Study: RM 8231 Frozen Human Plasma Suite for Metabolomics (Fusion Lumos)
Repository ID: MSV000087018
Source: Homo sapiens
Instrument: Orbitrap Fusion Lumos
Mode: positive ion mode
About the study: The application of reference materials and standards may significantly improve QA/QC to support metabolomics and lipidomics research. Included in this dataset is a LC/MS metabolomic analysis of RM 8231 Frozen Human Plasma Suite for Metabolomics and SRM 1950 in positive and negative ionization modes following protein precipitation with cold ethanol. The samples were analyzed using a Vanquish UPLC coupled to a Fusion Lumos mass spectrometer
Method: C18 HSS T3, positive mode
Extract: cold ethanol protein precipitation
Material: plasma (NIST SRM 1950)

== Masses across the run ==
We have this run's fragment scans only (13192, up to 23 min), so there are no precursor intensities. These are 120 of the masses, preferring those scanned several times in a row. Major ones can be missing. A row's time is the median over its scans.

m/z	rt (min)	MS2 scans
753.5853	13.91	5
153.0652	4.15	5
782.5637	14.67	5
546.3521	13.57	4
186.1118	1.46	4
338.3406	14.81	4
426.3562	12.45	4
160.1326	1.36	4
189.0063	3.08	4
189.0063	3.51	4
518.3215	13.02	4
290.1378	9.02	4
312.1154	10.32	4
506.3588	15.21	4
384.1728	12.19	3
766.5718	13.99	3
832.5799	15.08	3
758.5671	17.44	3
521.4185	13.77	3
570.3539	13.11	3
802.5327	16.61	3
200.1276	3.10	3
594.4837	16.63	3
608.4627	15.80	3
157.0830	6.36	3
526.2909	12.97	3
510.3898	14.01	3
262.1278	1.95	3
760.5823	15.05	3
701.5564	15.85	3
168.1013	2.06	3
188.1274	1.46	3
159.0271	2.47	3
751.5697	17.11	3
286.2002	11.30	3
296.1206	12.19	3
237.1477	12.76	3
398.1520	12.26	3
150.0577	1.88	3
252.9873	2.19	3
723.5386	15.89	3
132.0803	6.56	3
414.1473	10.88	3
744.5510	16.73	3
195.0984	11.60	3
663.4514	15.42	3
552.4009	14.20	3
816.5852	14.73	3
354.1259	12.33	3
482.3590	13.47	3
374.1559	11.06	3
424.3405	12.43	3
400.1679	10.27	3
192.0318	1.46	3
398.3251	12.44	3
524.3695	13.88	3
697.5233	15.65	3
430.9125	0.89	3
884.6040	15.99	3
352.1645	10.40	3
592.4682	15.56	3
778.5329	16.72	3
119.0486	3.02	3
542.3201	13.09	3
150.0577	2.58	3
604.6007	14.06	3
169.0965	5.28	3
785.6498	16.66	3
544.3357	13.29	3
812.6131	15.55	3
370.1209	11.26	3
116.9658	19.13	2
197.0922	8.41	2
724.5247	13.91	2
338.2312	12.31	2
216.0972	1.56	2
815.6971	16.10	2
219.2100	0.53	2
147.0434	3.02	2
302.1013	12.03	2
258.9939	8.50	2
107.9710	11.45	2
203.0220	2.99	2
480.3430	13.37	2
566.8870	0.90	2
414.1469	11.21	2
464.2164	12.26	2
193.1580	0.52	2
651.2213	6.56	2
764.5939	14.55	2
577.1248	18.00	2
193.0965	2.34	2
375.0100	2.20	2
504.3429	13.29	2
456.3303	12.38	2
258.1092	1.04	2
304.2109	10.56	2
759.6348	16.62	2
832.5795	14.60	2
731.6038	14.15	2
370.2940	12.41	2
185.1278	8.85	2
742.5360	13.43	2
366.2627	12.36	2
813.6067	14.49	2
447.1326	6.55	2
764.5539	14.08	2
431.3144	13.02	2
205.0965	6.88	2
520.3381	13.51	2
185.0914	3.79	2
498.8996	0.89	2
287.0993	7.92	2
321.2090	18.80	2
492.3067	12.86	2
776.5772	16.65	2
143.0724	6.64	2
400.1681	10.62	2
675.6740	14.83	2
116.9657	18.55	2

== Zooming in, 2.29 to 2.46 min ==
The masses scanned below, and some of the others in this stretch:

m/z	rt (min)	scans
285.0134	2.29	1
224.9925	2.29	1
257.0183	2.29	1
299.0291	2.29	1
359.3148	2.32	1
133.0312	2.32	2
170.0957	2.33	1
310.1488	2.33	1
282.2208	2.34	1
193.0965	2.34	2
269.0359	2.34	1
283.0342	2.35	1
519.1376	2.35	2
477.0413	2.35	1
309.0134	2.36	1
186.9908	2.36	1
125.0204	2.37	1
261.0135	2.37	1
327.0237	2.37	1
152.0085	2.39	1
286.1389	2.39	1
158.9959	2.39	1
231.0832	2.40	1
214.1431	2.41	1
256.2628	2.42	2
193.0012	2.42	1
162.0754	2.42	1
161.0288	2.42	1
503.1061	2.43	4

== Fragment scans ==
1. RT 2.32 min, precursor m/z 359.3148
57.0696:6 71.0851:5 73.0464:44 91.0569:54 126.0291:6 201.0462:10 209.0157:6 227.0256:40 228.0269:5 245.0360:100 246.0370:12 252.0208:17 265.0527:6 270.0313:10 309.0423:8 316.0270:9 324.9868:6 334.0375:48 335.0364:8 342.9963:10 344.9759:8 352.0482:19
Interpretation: The ion is C21H43O4+. Some main peaks are unassigned, so the spectrum may be mixed.

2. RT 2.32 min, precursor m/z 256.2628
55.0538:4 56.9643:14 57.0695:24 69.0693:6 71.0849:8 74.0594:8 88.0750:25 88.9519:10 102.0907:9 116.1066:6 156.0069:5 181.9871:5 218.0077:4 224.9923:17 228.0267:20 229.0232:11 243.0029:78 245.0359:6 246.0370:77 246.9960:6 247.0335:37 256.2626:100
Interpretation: The ion is C16H34NO+. Some main peaks are unassigned, so the spectrum may be mixed.

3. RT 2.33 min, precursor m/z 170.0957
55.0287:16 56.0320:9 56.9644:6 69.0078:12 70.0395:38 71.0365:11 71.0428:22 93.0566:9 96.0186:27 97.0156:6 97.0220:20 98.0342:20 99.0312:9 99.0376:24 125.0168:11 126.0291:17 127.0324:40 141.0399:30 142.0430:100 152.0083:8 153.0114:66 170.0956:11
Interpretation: The ion is C12H12N+. Some main peaks are unassigned, so the spectrum may be mixed.

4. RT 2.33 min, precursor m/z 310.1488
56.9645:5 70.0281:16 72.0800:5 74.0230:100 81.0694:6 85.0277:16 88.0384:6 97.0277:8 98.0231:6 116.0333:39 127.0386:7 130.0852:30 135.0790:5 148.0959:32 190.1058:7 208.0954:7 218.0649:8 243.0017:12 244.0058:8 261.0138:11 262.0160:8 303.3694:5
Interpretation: Ion C12H24NO8+, likely [M+H]+ of C12H23NO8; structure open. Estimated probability 0.97.
Annotated peaks: 208.0954 C11H14NO3+ | 190.1058 C8H16NO4+ (loss of C4H8O4) | 148.0959 C6H14NO3+ (loss of C6H10O5) | 135.0790 C9H11O+ | 130.0852 C6H12NO2+ (loss of C6H12O6) | 127.0386 C6H7O3+ | 116.0333 C4H6NO3+ (loss of C8H18O5) | 98.0231 C4H4NO2+ | 97.0277 C5H5O2+ | 88.0384 C3H6NO2+ | 85.0277 C4H5O2+ | 81.0694 C6H9+ | 74.0230 C2H4NO2+ | 72.0800 C4H10N+ | 70.0281 C3H4NO+

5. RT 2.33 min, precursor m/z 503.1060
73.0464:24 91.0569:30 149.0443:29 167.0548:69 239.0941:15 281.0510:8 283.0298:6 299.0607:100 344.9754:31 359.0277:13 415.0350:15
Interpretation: Likely siloxane background ion. Estimated probability 0.95.

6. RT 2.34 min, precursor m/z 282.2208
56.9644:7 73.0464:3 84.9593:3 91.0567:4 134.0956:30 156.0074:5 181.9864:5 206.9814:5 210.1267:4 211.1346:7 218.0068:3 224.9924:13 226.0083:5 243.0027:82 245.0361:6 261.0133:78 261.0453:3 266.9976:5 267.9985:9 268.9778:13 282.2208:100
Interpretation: The ion is C20H28N+. A better scan would help confirm this. Some main peaks are unassigned, so the spectrum may be mixed.

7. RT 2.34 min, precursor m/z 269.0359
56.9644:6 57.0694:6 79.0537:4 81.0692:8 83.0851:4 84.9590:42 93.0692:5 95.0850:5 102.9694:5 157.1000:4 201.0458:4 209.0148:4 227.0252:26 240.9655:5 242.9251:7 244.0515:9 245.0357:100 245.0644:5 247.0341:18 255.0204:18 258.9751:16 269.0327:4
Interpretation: Likely calcium adduct ion: CaC7H17O6S+. Estimated probability 0.58.

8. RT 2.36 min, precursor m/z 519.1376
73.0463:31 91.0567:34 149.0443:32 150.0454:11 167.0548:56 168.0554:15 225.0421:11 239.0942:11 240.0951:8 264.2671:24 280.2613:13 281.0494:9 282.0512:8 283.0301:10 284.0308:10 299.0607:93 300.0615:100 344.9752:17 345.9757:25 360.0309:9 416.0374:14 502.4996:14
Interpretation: Likely siloxane background ion. A better scan would help confirm this. Estimated probability 0.93.

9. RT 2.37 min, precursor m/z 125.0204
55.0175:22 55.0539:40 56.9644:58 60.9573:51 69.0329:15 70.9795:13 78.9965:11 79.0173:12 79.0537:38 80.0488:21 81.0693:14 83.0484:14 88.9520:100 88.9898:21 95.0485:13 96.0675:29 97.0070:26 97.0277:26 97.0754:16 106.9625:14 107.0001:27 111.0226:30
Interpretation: Ion formula probably C4H6NaO3+. Some main peaks are unassigned, so the spectrum may be mixed.

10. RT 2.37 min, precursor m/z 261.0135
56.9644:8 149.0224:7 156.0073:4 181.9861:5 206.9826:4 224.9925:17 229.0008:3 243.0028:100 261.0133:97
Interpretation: Likely metal adduct ion. Estimated probability 0.52.

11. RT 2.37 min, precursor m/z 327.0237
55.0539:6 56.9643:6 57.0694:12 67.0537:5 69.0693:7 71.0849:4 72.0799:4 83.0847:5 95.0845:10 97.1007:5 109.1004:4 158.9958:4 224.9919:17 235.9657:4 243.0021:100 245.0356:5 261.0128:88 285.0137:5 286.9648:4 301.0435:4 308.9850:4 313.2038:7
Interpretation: Fragments with one fitting formula: 97.1007 C7H13+, 95.0845 C7H11+, 69.0693 C5H9+, 57.0694 C4H9+, 55.0539 C4H7+.

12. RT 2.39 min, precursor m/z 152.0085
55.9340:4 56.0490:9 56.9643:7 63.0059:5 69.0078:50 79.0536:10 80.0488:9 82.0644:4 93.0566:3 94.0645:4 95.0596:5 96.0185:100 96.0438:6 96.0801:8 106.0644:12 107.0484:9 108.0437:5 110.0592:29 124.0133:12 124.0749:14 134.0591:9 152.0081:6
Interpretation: Ion formula probably C5H2N3O3+. This ion alone may not settle the call. Estimated probability 0.83.
Annotated peaks: 152.0081 C5H2N3O3+ precursor | 124.0133 C4H2N3O2+ (loss of CO) | 96.0185 C3H2N3O+ (loss of C2O2) | 69.0078 C2HN2O+ (loss of C3HNO2)

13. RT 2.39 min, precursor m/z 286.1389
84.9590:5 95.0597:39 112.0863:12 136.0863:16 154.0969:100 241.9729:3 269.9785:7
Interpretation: Ion C12H20N3O5+, likely [M+H]+ of C12H19N3O5; structure open. Estimated probability 0.96.
Annotated peaks: 154.0969 C7H12N3O+ (loss of C5H8O4) | 136.0863 C7H10N3+ (loss of C5H10O5) | 112.0863 C5H10N3+ (loss of C7H10O5) | 95.0597 C5H7N2+ (loss of C7H13NO5)
Structure candidates for C12H19N3O5 [M+H]+, most likely first: CC(=O)NCCc1cn(C2OC(CO)C(O)C2O)cn1 (in silico) (20%) | none of these (80%)

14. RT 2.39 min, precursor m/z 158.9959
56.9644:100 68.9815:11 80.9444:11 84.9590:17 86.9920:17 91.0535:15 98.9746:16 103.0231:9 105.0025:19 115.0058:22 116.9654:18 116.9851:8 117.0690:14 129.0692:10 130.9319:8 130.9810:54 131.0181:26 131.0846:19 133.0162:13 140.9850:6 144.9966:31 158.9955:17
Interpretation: Mass differences fit CO2 to 115.0058, C2H4O2 to 98.9746.

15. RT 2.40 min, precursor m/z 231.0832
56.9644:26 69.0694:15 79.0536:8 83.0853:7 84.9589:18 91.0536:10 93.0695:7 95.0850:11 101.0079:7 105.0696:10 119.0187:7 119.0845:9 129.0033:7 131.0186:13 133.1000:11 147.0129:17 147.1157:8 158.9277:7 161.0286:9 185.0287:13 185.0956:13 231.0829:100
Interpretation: Fragments with one fitting formula: 133.1000 C10H13+, 119.0845 C9H11+, 105.0696 C8H9+, 93.0695 C7H9+, 91.0536 C7H7+, 79.0536 C6H7+, 69.0694 C5H9+.

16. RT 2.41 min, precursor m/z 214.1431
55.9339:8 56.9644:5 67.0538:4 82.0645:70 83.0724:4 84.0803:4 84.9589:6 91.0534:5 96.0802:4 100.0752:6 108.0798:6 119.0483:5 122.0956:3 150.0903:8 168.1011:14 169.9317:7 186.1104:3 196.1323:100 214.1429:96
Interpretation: Ion C11H20NO3+, likely [M+H]+ of C11H19NO3; structure open. Estimated probability 0.97.
Annotated peaks: 214.1429 C11H20NO3+ precursor | 196.1323 C11H18NO2+ (loss of H2O) | 168.1011 C9H14NO2+ (loss of C2H6O) | 150.0903 C9H12NO+ | 119.0483 C8H7O+ | 108.0798 C7H10N+ (loss of C4H10O3) | 100.0752 C5H10NO+ (loss of C6H10O2) | 91.0534 C7H7+ | 82.0645 C5H8N+ (loss of C6H12O3)
Structure candidates for C11H19NO3 [M+H]+, most likely first: Ecgonine ethyl ester, CCOC(=O)C1C(O)CC2CCC1N2C (49%) | CCOC(=O)C1CC2CCC(C1O)N2C (in silico) (3%) | COC(=O)C1C2CCC(CC1(C)O)N2C (in silico) (3%) | none of these (45%)

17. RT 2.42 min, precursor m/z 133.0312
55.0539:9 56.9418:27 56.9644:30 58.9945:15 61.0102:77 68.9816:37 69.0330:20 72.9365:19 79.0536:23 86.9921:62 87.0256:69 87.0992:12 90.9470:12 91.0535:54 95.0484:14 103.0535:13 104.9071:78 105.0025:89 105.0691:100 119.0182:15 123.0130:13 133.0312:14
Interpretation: The ion is C5H9O2S+. A better scan would help confirm this. Some main peaks are unassigned, so the spectrum may be mixed.

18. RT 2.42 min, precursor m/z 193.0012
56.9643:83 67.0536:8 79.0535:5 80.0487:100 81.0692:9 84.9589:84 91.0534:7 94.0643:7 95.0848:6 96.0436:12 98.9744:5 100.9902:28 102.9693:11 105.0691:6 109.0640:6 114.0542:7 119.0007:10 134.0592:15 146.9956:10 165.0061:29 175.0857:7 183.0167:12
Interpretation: Likely calcium adduct ion: CaC4H9O6+. Estimated probability 0.77.

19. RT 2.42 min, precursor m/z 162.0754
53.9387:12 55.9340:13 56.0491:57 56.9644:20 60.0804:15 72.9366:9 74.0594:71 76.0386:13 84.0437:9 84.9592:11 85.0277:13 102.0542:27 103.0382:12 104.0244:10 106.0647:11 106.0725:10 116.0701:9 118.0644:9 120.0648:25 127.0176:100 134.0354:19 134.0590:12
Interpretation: Ion C6H12NO4+, likely [M+H]+ of C6H11NO4; structure open. Estimated probability 0.97. Class: Carboxylic acids and derivatives.
Annotated peaks: 120.0648 C4H10NO3+ (loss of C2H2O) | 116.0701 C5H10NO2+ (loss of CH2O2) | 103.0382 C4H7O3+ (loss of C2H5NO) | 102.0542 C4H8NO2+ (loss of C2H4O2) | 85.0277 C4H5O2+ (loss of C2H7NO2) | 84.0437 C4H6NO+ (loss of C2H6O3) | 76.0386 C2H6NO2+ (loss of C4H6O2) | 74.0594 C3H8NO+ (loss of C3H4O3) | 60.0804 C3H10N+ (loss of C3H2O4) | 56.0491 C3H6N+ (loss of C3H6O4)
Structure candidates for C6H11NO4 [M+H]+, most likely first: N-acetyl-threonine, CC(=O)NC(C(=O)O)C(C)O (10%) | none of these (90%)

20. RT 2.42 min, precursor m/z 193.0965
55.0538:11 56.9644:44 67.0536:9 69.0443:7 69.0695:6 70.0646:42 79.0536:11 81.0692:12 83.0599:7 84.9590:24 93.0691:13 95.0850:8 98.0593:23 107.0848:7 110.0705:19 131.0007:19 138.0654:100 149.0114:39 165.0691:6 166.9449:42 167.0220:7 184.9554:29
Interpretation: Ion formula probably C10H13N2O2+. A better scan would help confirm this. Some main peaks are unassigned, so the spectrum may be mixed.

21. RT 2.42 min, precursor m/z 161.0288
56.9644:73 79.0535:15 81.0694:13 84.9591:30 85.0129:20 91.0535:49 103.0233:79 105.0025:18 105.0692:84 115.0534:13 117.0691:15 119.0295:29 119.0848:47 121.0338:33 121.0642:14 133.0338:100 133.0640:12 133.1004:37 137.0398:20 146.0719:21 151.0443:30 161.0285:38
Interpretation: Mass differences fit CO to 133.0338. Fragments with one fitting formula: 115.0534 C9H7+.

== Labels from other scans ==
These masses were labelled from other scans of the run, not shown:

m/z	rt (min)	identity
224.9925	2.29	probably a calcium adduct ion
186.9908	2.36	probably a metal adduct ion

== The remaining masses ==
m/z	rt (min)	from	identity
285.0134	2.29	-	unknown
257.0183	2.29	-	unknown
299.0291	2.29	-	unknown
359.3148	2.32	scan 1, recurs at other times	probably C21H43O4+ (the spectrum may be mixed) (perhaps background, or a peak's tail)
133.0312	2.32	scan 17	probably C5H9O2S+ (the spectrum may be mixed)
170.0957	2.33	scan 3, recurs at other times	probably C12H12N+ (the spectrum may be mixed) (perhaps background, or a peak's tail)
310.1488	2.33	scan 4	probably C12H23NO8 [M+H]+
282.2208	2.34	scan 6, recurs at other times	probably C20H28N+ (the spectrum may be mixed) (perhaps background, or a peak's tail)
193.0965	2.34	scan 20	tentatively C10H13N2O2+ (the spectrum may be mixed)
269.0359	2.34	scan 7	probably a calcium adduct ion
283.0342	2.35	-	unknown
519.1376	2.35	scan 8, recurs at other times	probably a siloxane background ion (perhaps background, or a peak's tail)
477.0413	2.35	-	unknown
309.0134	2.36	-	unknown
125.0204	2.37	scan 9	tentatively C4H6NaO3+ (the spectrum may be mixed)
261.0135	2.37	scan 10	probably a metal adduct ion
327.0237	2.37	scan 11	unknown
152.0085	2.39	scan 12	tentatively C5H2N3O3+
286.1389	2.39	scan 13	probably C12H19N3O5 [M+H]+
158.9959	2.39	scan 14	unknown
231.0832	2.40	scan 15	unknown
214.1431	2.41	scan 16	probably C11H19NO3 [M+H]+
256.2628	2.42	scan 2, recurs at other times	probably C16H34NO+ (the spectrum may be mixed) (perhaps background, or a peak's tail)
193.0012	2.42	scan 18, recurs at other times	probably a calcium adduct ion (perhaps background, or a peak's tail)
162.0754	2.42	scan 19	probably C6H11NO4 [M+H]+
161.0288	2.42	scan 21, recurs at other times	unknown (perhaps background, or a peak's tail)
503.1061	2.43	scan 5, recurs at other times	probably a siloxane background ion (perhaps background, or a peak's tail)